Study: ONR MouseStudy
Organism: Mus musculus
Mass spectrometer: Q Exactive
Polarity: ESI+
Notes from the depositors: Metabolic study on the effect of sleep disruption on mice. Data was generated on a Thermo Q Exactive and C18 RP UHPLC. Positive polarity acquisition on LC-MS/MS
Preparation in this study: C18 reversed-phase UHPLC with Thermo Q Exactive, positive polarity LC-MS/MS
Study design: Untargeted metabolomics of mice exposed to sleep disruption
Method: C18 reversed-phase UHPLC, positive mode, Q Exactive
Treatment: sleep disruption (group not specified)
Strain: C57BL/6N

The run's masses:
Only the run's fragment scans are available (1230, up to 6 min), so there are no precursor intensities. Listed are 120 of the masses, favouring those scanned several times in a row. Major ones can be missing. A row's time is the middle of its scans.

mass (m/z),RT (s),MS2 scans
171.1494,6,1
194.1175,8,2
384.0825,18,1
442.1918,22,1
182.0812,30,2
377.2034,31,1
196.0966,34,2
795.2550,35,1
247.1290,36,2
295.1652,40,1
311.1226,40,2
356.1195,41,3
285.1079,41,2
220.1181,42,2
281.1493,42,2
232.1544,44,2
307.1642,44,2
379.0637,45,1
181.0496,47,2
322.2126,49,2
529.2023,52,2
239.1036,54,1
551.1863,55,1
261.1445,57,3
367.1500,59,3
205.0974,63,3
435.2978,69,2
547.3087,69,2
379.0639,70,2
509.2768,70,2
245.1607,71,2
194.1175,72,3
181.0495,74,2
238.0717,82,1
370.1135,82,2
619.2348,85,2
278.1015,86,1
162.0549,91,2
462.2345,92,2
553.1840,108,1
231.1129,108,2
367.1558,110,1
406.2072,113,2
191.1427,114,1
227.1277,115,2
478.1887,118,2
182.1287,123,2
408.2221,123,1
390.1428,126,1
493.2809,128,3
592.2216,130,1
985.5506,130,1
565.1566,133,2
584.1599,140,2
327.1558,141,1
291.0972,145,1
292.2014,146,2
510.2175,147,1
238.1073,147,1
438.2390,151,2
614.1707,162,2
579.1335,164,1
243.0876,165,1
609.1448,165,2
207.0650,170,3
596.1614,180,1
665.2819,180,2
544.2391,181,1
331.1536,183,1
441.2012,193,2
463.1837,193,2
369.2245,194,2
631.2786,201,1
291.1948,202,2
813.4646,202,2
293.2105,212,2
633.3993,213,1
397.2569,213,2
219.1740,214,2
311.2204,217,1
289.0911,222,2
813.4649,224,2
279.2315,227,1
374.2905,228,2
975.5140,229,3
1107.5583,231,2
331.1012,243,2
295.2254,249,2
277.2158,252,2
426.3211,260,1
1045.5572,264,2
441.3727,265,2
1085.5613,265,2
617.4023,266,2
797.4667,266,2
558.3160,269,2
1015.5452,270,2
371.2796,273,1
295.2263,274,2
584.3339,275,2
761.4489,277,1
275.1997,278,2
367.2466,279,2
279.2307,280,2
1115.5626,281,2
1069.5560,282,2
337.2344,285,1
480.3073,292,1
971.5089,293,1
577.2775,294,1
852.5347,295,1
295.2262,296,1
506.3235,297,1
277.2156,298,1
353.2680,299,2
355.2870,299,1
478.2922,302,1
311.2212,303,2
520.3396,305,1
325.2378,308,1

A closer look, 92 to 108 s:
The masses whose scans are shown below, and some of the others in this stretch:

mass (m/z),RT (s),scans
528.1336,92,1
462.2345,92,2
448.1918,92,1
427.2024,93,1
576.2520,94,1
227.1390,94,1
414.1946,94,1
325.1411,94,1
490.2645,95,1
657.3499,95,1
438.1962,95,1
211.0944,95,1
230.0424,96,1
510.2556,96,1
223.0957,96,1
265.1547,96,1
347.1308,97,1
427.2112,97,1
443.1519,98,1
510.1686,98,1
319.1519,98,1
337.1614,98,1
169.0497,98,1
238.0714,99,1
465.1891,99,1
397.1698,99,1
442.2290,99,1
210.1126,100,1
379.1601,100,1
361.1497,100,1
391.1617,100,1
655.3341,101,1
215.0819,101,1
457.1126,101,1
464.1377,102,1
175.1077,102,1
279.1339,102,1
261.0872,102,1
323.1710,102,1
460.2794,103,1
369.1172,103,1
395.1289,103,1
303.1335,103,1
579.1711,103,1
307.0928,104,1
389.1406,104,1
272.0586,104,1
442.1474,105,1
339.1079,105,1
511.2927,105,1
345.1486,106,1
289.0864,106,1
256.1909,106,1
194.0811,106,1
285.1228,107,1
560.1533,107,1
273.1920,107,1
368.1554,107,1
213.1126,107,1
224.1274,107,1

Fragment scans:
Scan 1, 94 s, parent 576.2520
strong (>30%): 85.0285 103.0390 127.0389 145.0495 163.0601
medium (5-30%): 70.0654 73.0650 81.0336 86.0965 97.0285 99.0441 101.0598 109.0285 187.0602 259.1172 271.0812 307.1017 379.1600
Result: Ion C22H42NO16+, likely [M+NH4]+ of C22H38O16; structure open. Confidence 0.98.
Annotated peaks: m/z 73.0650 C4H9O+; m/z 81.0336 C5H5O+; m/z 85.0285 C4H5O2+; m/z 97.0285 C5H5O2+; m/z 99.0441 C5H7O2+; m/z 101.0598 C5H9O2+; m/z 103.0390 C4H7O3+; m/z 109.0285 C6H5O2+; m/z 127.0389 C6H7O3+; m/z 145.0495 C6H9O4+; m/z 163.0601 C6H11O5+; m/z 187.0602 C8H11O5+; m/z 259.1172 C12H19O6+; m/z 271.0812 C12H15O7+; m/z 307.1017 C12H19O9+; m/z 379.1600 C16H27O10+ (loss of C6H15NO6)

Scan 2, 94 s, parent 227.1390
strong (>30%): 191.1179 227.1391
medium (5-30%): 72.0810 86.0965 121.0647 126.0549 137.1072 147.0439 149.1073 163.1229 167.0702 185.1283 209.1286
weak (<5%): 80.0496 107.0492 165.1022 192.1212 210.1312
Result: Ion C11H19N2O3+, likely [M+H]+ of C11H18N2O3; structure open. Confidence 0.91.
Annotated peaks: m/z 72.0810 C4H10N+ (loss of C7H9NO3); m/z 80.0496 C5H6N+ (loss of C6H13NO3); m/z 86.0965 C5H12N+ (loss of C6H7NO3); m/z 107.0492 C7H7O+ (loss of C4H12N2O2); m/z 121.0647 C8H9O+ (loss of C3H10N2O2); m/z 126.0549 C6H8NO2+ (loss of C5H11NO); m/z 137.1072 C8H13N2+ (loss of C3H6O3); m/z 149.1073 C9H13N2+ (loss of C2H6O3); m/z 163.1229 C10H15N2+ (loss of CH2O2 + H2O); m/z 165.1022 C9H13N2O+ (loss of C2H6O2); m/z 167.0702 C9H11O3+ (loss of C2H8N2); m/z 185.1283 C9H17N2O2+ (loss of C2H2O); m/z 191.1179 C11H15N2O+ (loss of 2 H2O); m/z 209.1286 C11H17N2O2+ (loss of H2O); m/z 227.1391 C11H19N2O3+ (precursor)
Chance of each structure for C11H18N2O3 [M+H]+: Cc1nc(C)c(CC(O)C(O)CO)nc1C (in silico): 0.13; other: 0.87

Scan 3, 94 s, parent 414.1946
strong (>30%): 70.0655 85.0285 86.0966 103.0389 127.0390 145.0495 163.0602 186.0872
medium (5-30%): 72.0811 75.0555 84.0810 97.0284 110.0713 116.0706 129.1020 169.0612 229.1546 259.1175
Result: Tentative composition C16H32NO11+. This scan alone may not settle the call. Confidence 0.70.
Annotated peaks: m/z 85.0285 C4H5O2+; m/z 97.0284 C5H5O2+; m/z 103.0389 C4H7O3+; m/z 127.0390 C6H7O3+; m/z 145.0495 C6H9O4+; m/z 163.0602 C6H11O5+

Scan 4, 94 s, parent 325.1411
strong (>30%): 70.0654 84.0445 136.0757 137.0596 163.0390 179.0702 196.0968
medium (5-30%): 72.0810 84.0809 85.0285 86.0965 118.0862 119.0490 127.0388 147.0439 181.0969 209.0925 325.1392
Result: Ion C15H21N2O6+, likely [M+H]+ of C15H20N2O6; structure open. Confidence 0.94.
Annotated peaks: m/z 70.0654 C4H8N+; m/z 72.0810 C4H10N+; m/z 84.0445 C4H6NO+; m/z 84.0809 C5H10N+; m/z 85.0285 C4H5O2+; m/z 86.0965 C5H12N+; m/z 118.0862 C5H12NO2+; m/z 119.0490 C8H7O+; m/z 127.0388 C6H7O3+ (loss of C9H14N2O3); m/z 136.0757 C8H10NO+ (loss of C7H11NO5); m/z 137.0596 C8H9O2+ (loss of C7H12N2O4); m/z 147.0439 C9H7O2+ (loss of C6H14N2O4); m/z 163.0390 C9H7O3+ (loss of C6H14N2O3); m/z 179.0702 C10H11O3+ (loss of C5H10N2O3); m/z 181.0969 C9H13N2O2+ (loss of C6H8O4); m/z 196.0968 C10H14NO3+ (loss of C5H7NO3); m/z 209.0925 C10H13N2O3+ (loss of C5H8O3); m/z 325.1392 C15H21N2O6+ (precursor)
Chance of each structure for C15H20N2O6 [M+H]+: COC(=O)C(Cc1ccc(O)cc1)NC(=O)CCC(N)C(=O)O (in silico): 0.20; other: 0.80

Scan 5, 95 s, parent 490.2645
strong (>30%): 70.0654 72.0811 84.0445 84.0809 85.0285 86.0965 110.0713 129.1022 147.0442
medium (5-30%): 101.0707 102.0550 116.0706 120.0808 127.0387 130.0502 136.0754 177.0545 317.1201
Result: By mass alone: 130.0502 C5H8NO3+, 120.0808 C8H10N+, 116.0706 C5H10NO2+, 102.0550 C4H8NO2+, 101.0707 C4H9N2O+, 86.0965 C5H12N+, 85.0285 C4H5O2+, 84.0809 C5H10N+, 84.0445 C4H6NO+, 72.0811 C4H10N+, 70.0654 C4H8N+. Possible markers: 86.0965 (leucine or isoleucine immonium), 84.0809 (lysine or pipecolate immonium), 84.0445 (glutamate or glutamine fragment). No confident formula. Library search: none.

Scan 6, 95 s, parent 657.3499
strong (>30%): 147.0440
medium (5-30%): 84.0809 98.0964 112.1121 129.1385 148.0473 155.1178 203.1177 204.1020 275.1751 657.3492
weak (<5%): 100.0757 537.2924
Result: Tentative composition C34H49N4O9+. Confidence 0.74.
Annotated peaks: m/z 84.0809 C5H10N+; m/z 98.0964 C6H12N+; m/z 100.0757 C5H10NO+; m/z 112.1121 C7H14N+; m/z 129.1385 C7H17N2+; m/z 147.0440 C9H7O2+; m/z 155.1178 C8H15N2O+; m/z 203.1177 C12H15N2O+; m/z 204.1020 C12H14NO2+; m/z 275.1751 C16H23N2O2+; m/z 657.3492 C34H49N4O9+ (precursor)
Chance of each structure for C34H48N4O9 [M+H]+: O=C1CC(c2ccc(O)cc2)NCCCNCCCCN(C(=O)C=Cc2ccc(OC3OC(CO)C(O)C(O)C3O)cc2)CCCN1 (in silico): 0.11; O=C1CC(c2ccc(OC3OC(CO)C(O)C(O)C3O)cc2)NCCCNCCCCN(C(=O)C=Cc2ccc(O)cc2)CCCN1 (in silico): 0.03; other: 0.86

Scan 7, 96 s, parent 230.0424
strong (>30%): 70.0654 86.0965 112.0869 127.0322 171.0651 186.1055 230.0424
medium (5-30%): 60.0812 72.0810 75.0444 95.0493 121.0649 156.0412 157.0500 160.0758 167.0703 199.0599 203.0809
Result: Ion formula C10H9NNaO4+; adduct and structure open. This ion alone may not settle the call. Some main peaks are unassigned, so the spectrum may be mixed.

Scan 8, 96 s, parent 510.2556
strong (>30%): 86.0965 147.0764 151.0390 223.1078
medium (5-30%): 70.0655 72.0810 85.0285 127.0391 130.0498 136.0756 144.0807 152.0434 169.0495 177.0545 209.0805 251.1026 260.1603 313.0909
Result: Tentative composition C22H40NO12+. This scan alone may not settle the call. Confidence 0.87.
Annotated peaks: m/z 85.0285 C4H5O2+; m/z 127.0391 C6H7O3+; m/z 151.0390 C8H7O3+; m/z 169.0495 C8H9O4+; m/z 177.0545 C10H9O3+; m/z 209.0805 C11H13O4+

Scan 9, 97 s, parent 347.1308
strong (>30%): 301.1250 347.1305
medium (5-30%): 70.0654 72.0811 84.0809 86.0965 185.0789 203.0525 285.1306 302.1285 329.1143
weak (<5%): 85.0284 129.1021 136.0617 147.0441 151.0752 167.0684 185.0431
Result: Losses from the precursor: CH2O2 to 301.1250, C6H10O5 to 185.0789. By mass alone: 86.0965 C5H12N+, 84.0809 C5H10N+, 72.0811 C4H10N+, 70.0654 C4H8N+. Possible markers: 70.0654 (proline immonium). No confident formula. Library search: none.

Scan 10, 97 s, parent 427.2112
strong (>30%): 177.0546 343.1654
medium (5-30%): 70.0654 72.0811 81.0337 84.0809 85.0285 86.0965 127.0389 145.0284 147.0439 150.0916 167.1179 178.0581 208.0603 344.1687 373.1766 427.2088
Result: By mass alone: 150.0916 C9H12NO+, 86.0965 C5H12N+, 85.0285 C4H5O2+, 84.0809 C5H10N+, 72.0811 C4H10N+, 70.0654 C4H8N+. No confident formula. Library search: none.

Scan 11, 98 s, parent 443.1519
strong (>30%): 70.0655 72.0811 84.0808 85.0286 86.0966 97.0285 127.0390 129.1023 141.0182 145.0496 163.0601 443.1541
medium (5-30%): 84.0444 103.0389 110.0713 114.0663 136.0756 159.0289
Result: By mass alone: 103.0389 C4H7O3+, 86.0966 C5H12N+, 85.0286 C4H5O2+, 84.0808 C5H10N+, 84.0444 C4H6NO+, 72.0811 C4H10N+, 70.0655 C4H8N+. Possible markers: 86.0966 (leucine or isoleucine immonium), 84.0808 (lysine or pipecolate immonium), 84.0444 (glutamate or glutamine fragment). No confident formula. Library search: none.

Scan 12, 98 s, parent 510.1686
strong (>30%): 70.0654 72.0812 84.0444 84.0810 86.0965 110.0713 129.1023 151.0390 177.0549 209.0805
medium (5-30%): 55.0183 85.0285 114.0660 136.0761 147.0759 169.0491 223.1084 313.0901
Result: By mass alone: 147.0759 C5H11N2O3+, 136.0761 C8H10NO+, 86.0965 C5H12N+, 85.0285 C4H5O2+, 84.0810 C5H10N+, 84.0444 C4H6NO+, 72.0812 C4H10N+, 70.0654 C4H8N+, 55.0183 C3H3O+. Possible markers: 136.0761 (tyrosine immonium), 86.0965 (leucine or isoleucine immonium), 84.0810 (lysine or pipecolate immonium). No confident formula. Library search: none.

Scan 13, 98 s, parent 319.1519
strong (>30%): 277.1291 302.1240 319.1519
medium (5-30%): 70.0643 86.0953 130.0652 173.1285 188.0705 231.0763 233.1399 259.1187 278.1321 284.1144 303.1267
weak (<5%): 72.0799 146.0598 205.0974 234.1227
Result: Tentative composition C14H19N6O3+. Confidence 0.77.
Annotated peaks: m/z 70.0643 C4H8N+; m/z 72.0799 C4H10N+; m/z 130.0652 C9H8N+ (loss of C5H11N5O3); m/z 146.0598 C9H8NO+ (loss of C5H11N5O2); m/z 188.0705 C11H10NO2+ (loss of C3H9N5O); m/z 205.0974 C11H13N2O2+ (loss of C3H6N4O); m/z 231.0763 C12H11N2O3+ (loss of C2H8N4); m/z 233.1399 C12H17N4O+ (loss of C2H2N2O2); m/z 259.1187 C13H15N4O2+ (loss of CH4N2O); m/z 277.1291 C13H17N4O3+ (loss of CH2N2); m/z 284.1144 C14H14N5O2+ (loss of H2O + NH3); m/z 302.1240 C14H16N5O3+ (loss of NH3); m/z 319.1519 C14H19N6O3+ (precursor)

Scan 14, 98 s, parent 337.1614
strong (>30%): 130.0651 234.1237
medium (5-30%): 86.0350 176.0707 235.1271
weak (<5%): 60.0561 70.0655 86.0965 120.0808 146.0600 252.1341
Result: Tentative composition C14H21N6O4+. This ion alone may not settle the call. Confidence 0.73.
Annotated peaks: m/z 130.0651 C9H8N+; m/z 176.0707 C10H10NO2+ (loss of C4H11N5O2); m/z 234.1237 C12H16N3O2+ (loss of C2H5N3O2)

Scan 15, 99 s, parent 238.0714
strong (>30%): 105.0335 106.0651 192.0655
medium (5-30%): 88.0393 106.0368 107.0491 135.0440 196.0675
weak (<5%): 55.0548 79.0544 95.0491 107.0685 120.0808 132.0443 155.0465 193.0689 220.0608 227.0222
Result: Tentatively Benzoyl-aspartic acid, O=C(O)CC(NC(=O)c1ccccc1)C(=O)O (C11H11NO5, [M+H]+). Confidence 0.51.
Annotated peaks: m/z 88.0393 C3H6NO2+ (loss of C8H6O3); m/z 105.0335 C7H5O+ (loss of C4H7NO4); m/z 106.0651 C7H8N+ (loss of C4H4O5); m/z 107.0491 C7H7O+ (loss of C4H5NO4); m/z 120.0808 C8H10N+ (loss of C3H2O5); m/z 132.0443 C8H6NO+ (loss of C3H6O4); m/z 135.0440 C8H7O2+ (loss of C3H5NO3); m/z 192.0655 C10H10NO3+ (loss of CH2O2)
Chance of each structure for C11H11NO5 [M+H]+: Benzoyl-aspartic acid, O=C(O)CC(NC(=O)c1ccccc1)C(=O)O: 0.51; other: 0.49

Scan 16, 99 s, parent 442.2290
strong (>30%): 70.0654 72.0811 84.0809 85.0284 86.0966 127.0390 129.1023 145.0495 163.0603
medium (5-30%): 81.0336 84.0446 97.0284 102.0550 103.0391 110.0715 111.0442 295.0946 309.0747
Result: By mass alone: 103.0391 C4H7O3+, 102.0550 C4H8NO2+, 86.0966 C5H12N+, 85.0284 C4H5O2+, 84.0809 C5H10N+, 84.0446 C4H6NO+, 72.0811 C4H10N+, 70.0654 C4H8N+. Possible markers: 86.0966 (leucine or isoleucine immonium), 84.0809 (lysine or pipecolate immonium), 84.0446 (glutamate or glutamine fragment). No confident formula. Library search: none.

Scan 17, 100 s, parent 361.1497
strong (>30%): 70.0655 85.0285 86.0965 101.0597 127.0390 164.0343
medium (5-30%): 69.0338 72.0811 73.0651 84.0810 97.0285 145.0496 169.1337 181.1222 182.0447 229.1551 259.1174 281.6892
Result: By mass alone: 86.0965 C5H12N+, 85.0285 C4H5O2+, 84.0810 C5H10N+, 73.0651 C4H9O+, 72.0811 C4H10N+, 70.0655 C4H8N+, 69.0338 C4H5O+. Possible markers: 86.0965 (leucine or isoleucine immonium), 84.0810 (lysine or pipecolate immonium), 70.0655 (proline immonium). Ranked ion formulas (unconfirmed): C17H21N4O5+ 0.15. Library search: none.

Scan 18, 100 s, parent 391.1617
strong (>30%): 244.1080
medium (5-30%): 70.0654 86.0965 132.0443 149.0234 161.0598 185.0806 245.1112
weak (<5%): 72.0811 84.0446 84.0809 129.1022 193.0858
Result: Ion C18H23N4O6+, likely [M+H]+ of C18H22N4O6; structure open. This scan alone may not settle the call. Confidence 0.74.
Annotated peaks: m/z 70.0654 C4H8N+; m/z 86.0965 C5H12N+; m/z 132.0443 C8H6NO+; m/z 149.0234 C8H5O3+; m/z 161.0598 C10H9O2+; m/z 185.0806 C9H13O4+; m/z 244.1080 C13H14N3O2+ (loss of C5H9NO4)
Chance of each structure for C18H22N4O6 [M+H]+: NC(CCC(=O)NC(Cc1c[nH]c2ccccc12)C(=O)NCC(=O)O)C(=O)O (in silico): 0.13; other: 0.87

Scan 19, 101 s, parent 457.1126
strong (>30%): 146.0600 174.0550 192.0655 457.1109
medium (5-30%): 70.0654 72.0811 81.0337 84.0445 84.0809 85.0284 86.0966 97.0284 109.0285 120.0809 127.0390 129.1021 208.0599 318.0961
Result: Tentative composition C17H22N4O9P+. This scan alone may not settle the call. Confidence 0.68.
Annotated peaks: m/z 70.0654 C4H8N+; m/z 72.0811 C4H10N+; m/z 81.0337 C5H5O+; m/z 84.0445 C4H6NO+; m/z 84.0809 C5H10N+; m/z 85.0284 C4H5O2+; m/z 86.0966 C5H12N+; m/z 97.0284 C5H5O2+; m/z 109.0285 C6H5O2+; m/z 120.0809 C8H10N+; m/z 127.0390 C6H7O3+; m/z 129.1021 C6H13N2O+; m/z 146.0600 C9H8NO+; m/z 174.0550 C10H8NO2+; m/z 192.0655 C10H10NO3+; m/z 208.0599 C10H10NO4+; m/z 318.0961 C16H16NO6+ (loss of CH6N3O3P); m/z 457.1109 C17H22N4O9P+ (precursor)
Chance of each structure for C17H21N4O9P [M+H]+: flavin mononucleotide, Cc1cc2nc3c(O)nc(=O)nc-3n(CC(O)C(O)C(O)COP(=O)(O)O)c2cc1C: 0.23; Cc1cc2nc3c(=O)[nH]c(=O)nc-3n(CC(O)C(OP(=O)(O)O)C(O)CO)c2cc1C: 0.05; Cc1ccc2c(nc3c(=O)[nH]c(=O)nc-3n2CC(O)C(O)C(O)COP(=O)(O)O)c1C: 0.03; Cc1cc2nc3c(=O)[nH]c(=O)nc-3n(CC(O)C(O)C(CO)OP(=O)(O)O)c2cc1C: 0.03; other: 0.66

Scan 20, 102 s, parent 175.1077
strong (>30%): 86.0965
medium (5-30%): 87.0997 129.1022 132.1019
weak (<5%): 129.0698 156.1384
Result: [M+H]+ of C7H14N2O3; a weak lead is 2-(carbamoylamino)-3-methylpentanoic acid, CCC(C)C(NC(N)=O)C(=O)O or something close to it. Confidence 0.51. Likely class: Carboxylic acids and derivatives.
Annotated peaks: m/z 86.0965 C5H12N+ (loss of C2H3NO3); m/z 129.1022 C6H13N2O+ (loss of CH2O2); m/z 132.1019 C6H14NO2+ (loss of HNCO)
Chance of each structure for C7H14N2O3 [M+H]+: 2-(carbamoylamino)-3-methylpentanoic acid, CCC(C)C(NC(N)=O)C(=O)O: 0.40; CC(C)CC(NC(N)=O)C(=O)O: 0.04; other: 0.56

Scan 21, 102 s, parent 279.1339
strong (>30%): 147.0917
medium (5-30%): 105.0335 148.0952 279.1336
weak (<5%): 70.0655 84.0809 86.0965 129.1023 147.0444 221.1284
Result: [M+H]+ of C14H18N2O4, probably alpha-ribazole, Cc1cc2ncn(C3OC(CO)C(O)C3O)c2cc1C. Confidence 0.79. Likely class: Nucleoside and nucleotide analogues.
Annotated peaks: m/z 105.0335 C7H5O+ (loss of C7H14N2O3); m/z 147.0444 C9H7O2+ (loss of C5H12N2O2); m/z 147.0917 C9H11N2+ (piece *n1cnc2cc(C)c(C)cc21); m/z 221.1284 C12H17N2O2+ (loss of C2H2O2); m/z 279.1336 C14H19N2O4+ (precursor)
Chance of each structure for C14H18N2O4 [M+H]+: alpha-ribazole, Cc1cc2ncn(C3OC(CO)C(O)C3O)c2cc1C: 0.79; other: 0.21

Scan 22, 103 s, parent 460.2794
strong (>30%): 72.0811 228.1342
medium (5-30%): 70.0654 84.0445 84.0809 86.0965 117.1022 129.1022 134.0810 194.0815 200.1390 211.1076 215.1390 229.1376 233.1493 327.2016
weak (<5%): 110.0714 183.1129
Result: Ion C20H38N5O7+, likely [M+H]+ of C20H37N5O7; structure open. This scan alone may not settle the call. Confidence 0.73.
Annotated peaks: m/z 70.0654 C4H8N+; m/z 72.0811 C4H10N+; m/z 84.0445 C4H6NO+; m/z 84.0809 C5H10N+; m/z 86.0965 C5H12N+; m/z 110.0714 C5H8N3+; m/z 117.1022 C5H13N2O+; m/z 129.1022 C6H13N2O+; m/z 134.0810 C5H12NO3+; m/z 183.1129 C9H15N2O2+; m/z 194.0815 C10H12NO3+; m/z 200.1390 C9H18N3O2+; m/z 211.1076 C10H15N2O3+; m/z 215.1390 C10H19N2O3+; m/z 228.1342 C10H18N3O3+; m/z 233.1493 C10H21N2O4+; m/z 327.2016 C15H27N4O4+ (loss of C5H11NO3)

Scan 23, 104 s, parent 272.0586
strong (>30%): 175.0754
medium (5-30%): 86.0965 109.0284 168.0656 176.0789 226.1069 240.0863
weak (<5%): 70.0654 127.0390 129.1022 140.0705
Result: By mass alone: 86.0965 C5H12N+. Ranked ion formulas (unconfirmed): C11H14NO5S+ 0.36. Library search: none.

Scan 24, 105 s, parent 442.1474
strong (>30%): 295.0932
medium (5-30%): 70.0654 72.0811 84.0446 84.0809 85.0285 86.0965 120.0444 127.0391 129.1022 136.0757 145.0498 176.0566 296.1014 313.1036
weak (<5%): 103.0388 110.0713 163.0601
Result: Losses from the precursor: C5H7NO3 to 313.1036. By mass alone: 86.0965 C5H12N+, 85.0285 C4H5O2+, 84.0809 C5H10N+, 84.0446 C4H6NO+, 72.0811 C4H10N+, 70.0654 C4H8N+. Possible markers: 86.0965 (leucine or isoleucine immonium), 70.0654 (proline immonium). No confident formula. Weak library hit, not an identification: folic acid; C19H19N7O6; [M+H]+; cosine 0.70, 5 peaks.

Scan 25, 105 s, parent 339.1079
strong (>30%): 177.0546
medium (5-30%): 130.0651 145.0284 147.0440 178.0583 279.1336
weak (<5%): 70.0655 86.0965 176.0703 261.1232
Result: [M+H-H2O]+ of C16H20O9; a weak lead is COc1cc(C=CC(=O)OC2C(O)OC(CO)C(O)C2O)ccc1O or something close to it. Confidence 0.52.
Annotated peaks: m/z 145.0284 C9H5O2+ (loss of C7H14O6); m/z 147.0440 C9H7O2+ (loss of C7H12O6); m/z 177.0546 C10H9O3+ (loss of C6H10O5)

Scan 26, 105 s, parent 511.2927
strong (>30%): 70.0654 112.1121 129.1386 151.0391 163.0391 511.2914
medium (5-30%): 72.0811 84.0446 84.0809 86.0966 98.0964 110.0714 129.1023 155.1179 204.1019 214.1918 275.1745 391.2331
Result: Ion C28H39N4O5+, likely [M+H]+ of C28H38N4O5; structure open. Confidence 0.88.
Annotated peaks: m/z 70.0654 C4H8N+; m/z 72.0811 C4H10N+; m/z 84.0446 C4H6NO+; m/z 84.0809 C5H10N+; m/z 86.0966 C5H12N+; m/z 98.0964 C6H12N+; m/z 110.0714 C5H8N3+; m/z 112.1121 C7H14N+; m/z 129.1023 C6H13N2O+; m/z 129.1386 C7H17N2+; m/z 151.0391 C8H7O3+; m/z 155.1179 C8H15N2O+; m/z 163.0391 C9H7O3+; m/z 204.1019 C12H14NO2+; m/z 214.1918 C11H24N3O+; m/z 275.1745 C16H23N2O2+; m/z 391.2331 C20H31N4O4+ (loss of C8H8O); m/z 511.2914 C28H39N4O5+ (precursor)
Chance of each structure for C28H38N4O5 [M+H]+: NCCCNCCCCNCCCN(C(=O)C=Cc1ccc(O)cc1)C(=O)C=Cc1ccc(O)c(O)c1: 0.22; O=C1CC(c2ccc(O)cc2)NCCCNCCCCN(C(=O)C=Cc2ccc(O)c(O)c2)CCCN1 (in silico): 0.06; other: 0.72

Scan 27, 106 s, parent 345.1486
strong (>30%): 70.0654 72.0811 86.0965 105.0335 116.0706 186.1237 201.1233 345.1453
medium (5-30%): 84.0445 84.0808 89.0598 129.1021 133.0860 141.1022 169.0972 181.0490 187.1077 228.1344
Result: By mass alone: 116.0706 C5H10NO2+, 89.0598 C4H9O2+, 86.0965 C5H12N+, 84.0808 C5H10N+, 84.0445 C4H6NO+, 72.0811 C4H10N+, 70.0654 C4H8N+. Possible markers: 89.0598 (polyethylene glycol unit), 86.0965 (leucine or isoleucine immonium), 84.0808 (lysine or pipecolate immonium). No confident formula. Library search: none.

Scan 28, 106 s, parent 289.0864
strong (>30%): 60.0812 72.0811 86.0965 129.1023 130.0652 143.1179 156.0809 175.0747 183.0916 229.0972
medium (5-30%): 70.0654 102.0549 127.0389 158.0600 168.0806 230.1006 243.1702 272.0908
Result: By mass alone: 156.0809 C11H10N+, 130.0652 C9H8N+, 102.0549 C4H8NO2+, 86.0965 C5H12N+, 72.0811 C4H10N+, 70.0654 C4H8N+, 60.0812 C3H10N+. Possible markers: 130.0652 (indole methylene), 86.0965 (leucine or isoleucine immonium), 70.0654 (proline immonium). No confident formula. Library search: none.

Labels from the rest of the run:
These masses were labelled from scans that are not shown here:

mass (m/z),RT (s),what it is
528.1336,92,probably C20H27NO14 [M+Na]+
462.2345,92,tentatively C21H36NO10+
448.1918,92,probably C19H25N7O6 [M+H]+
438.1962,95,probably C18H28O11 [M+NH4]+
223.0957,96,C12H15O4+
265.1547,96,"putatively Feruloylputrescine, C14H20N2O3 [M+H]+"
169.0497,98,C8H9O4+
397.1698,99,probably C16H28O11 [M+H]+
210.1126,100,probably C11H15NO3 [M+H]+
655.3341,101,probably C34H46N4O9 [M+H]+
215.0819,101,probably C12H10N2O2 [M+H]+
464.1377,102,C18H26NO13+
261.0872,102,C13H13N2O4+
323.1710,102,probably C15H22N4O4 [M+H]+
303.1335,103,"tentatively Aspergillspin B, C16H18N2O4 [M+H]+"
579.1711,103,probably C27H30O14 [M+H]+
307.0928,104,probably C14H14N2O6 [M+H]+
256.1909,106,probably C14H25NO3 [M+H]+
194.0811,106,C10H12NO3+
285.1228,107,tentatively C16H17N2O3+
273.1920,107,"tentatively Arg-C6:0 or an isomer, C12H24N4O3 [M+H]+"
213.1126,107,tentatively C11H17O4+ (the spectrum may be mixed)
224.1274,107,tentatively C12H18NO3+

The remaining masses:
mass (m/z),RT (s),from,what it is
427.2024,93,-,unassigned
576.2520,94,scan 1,probably C22H38O16 [M+NH4]+
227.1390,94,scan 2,probably C11H18N2O3 [M+H]+
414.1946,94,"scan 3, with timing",probably [M+NH4]+ of the molecule that gives 397.1698 (C16H28O11)
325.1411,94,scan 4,probably C15H20N2O6 [M+H]+
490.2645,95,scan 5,unassigned
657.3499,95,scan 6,tentatively C34H49N4O9+
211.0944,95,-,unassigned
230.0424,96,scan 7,probably C10H9NNaO4+ (the spectrum may be mixed)
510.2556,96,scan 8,tentatively C22H40NO12+
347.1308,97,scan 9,unassigned
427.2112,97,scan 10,unassigned
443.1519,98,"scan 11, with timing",probably [M+Na]+ of the molecule that gives 438.1962 (C18H28O11)
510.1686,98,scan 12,unassigned
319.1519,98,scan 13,tentatively C14H19N6O3+
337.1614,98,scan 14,tentatively C14H21N6O4+
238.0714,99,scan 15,"tentatively Benzoyl-aspartic acid, C11H11NO5 [M+H]+"
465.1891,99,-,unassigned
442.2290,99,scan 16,unassigned
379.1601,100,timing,probably [M+H-H2O]+ of the molecule that gives 397.1698 (C16H28O11)
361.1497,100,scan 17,unassigned
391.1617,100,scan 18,probably C18H22N4O6 [M+H]+
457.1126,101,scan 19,tentatively C17H22N4O9P+
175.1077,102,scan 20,"tentatively 2-(carbamoylamino)-3-methylpentanoic acid or an isomer, C7H14N2O3 [M+H]+"
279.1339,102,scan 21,"likely alpha-ribazole, C14H18N2O4 [M+H]+"
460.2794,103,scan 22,probably C20H37N5O7 [M+H]+
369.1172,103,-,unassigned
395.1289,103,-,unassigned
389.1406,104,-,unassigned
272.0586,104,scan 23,unassigned
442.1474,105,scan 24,unassigned
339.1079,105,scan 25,"tentatively COc1cc(C=CC(=O)OC2C(O)OC(CO)C(O)C2O)ccc1O or an isomer, C16H20O9 [M+H-H2O]+"
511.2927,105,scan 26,probably C28H38N4O5 [M+H]+
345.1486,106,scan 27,unassigned
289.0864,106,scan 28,unassigned
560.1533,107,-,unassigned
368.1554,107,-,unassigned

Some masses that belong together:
- At 95 s, 2 masses probably come from one molecule, C18H28O11: 438.1962 [M+NH4]+ and 443.1519 [M+Na]+.
- At 99 s, 3 masses probably come from one molecule, C16H28O11: 397.1698 [M+H]+, 414.1946 [M+NH4]+ and 379.1601 [M+H-H2O]+.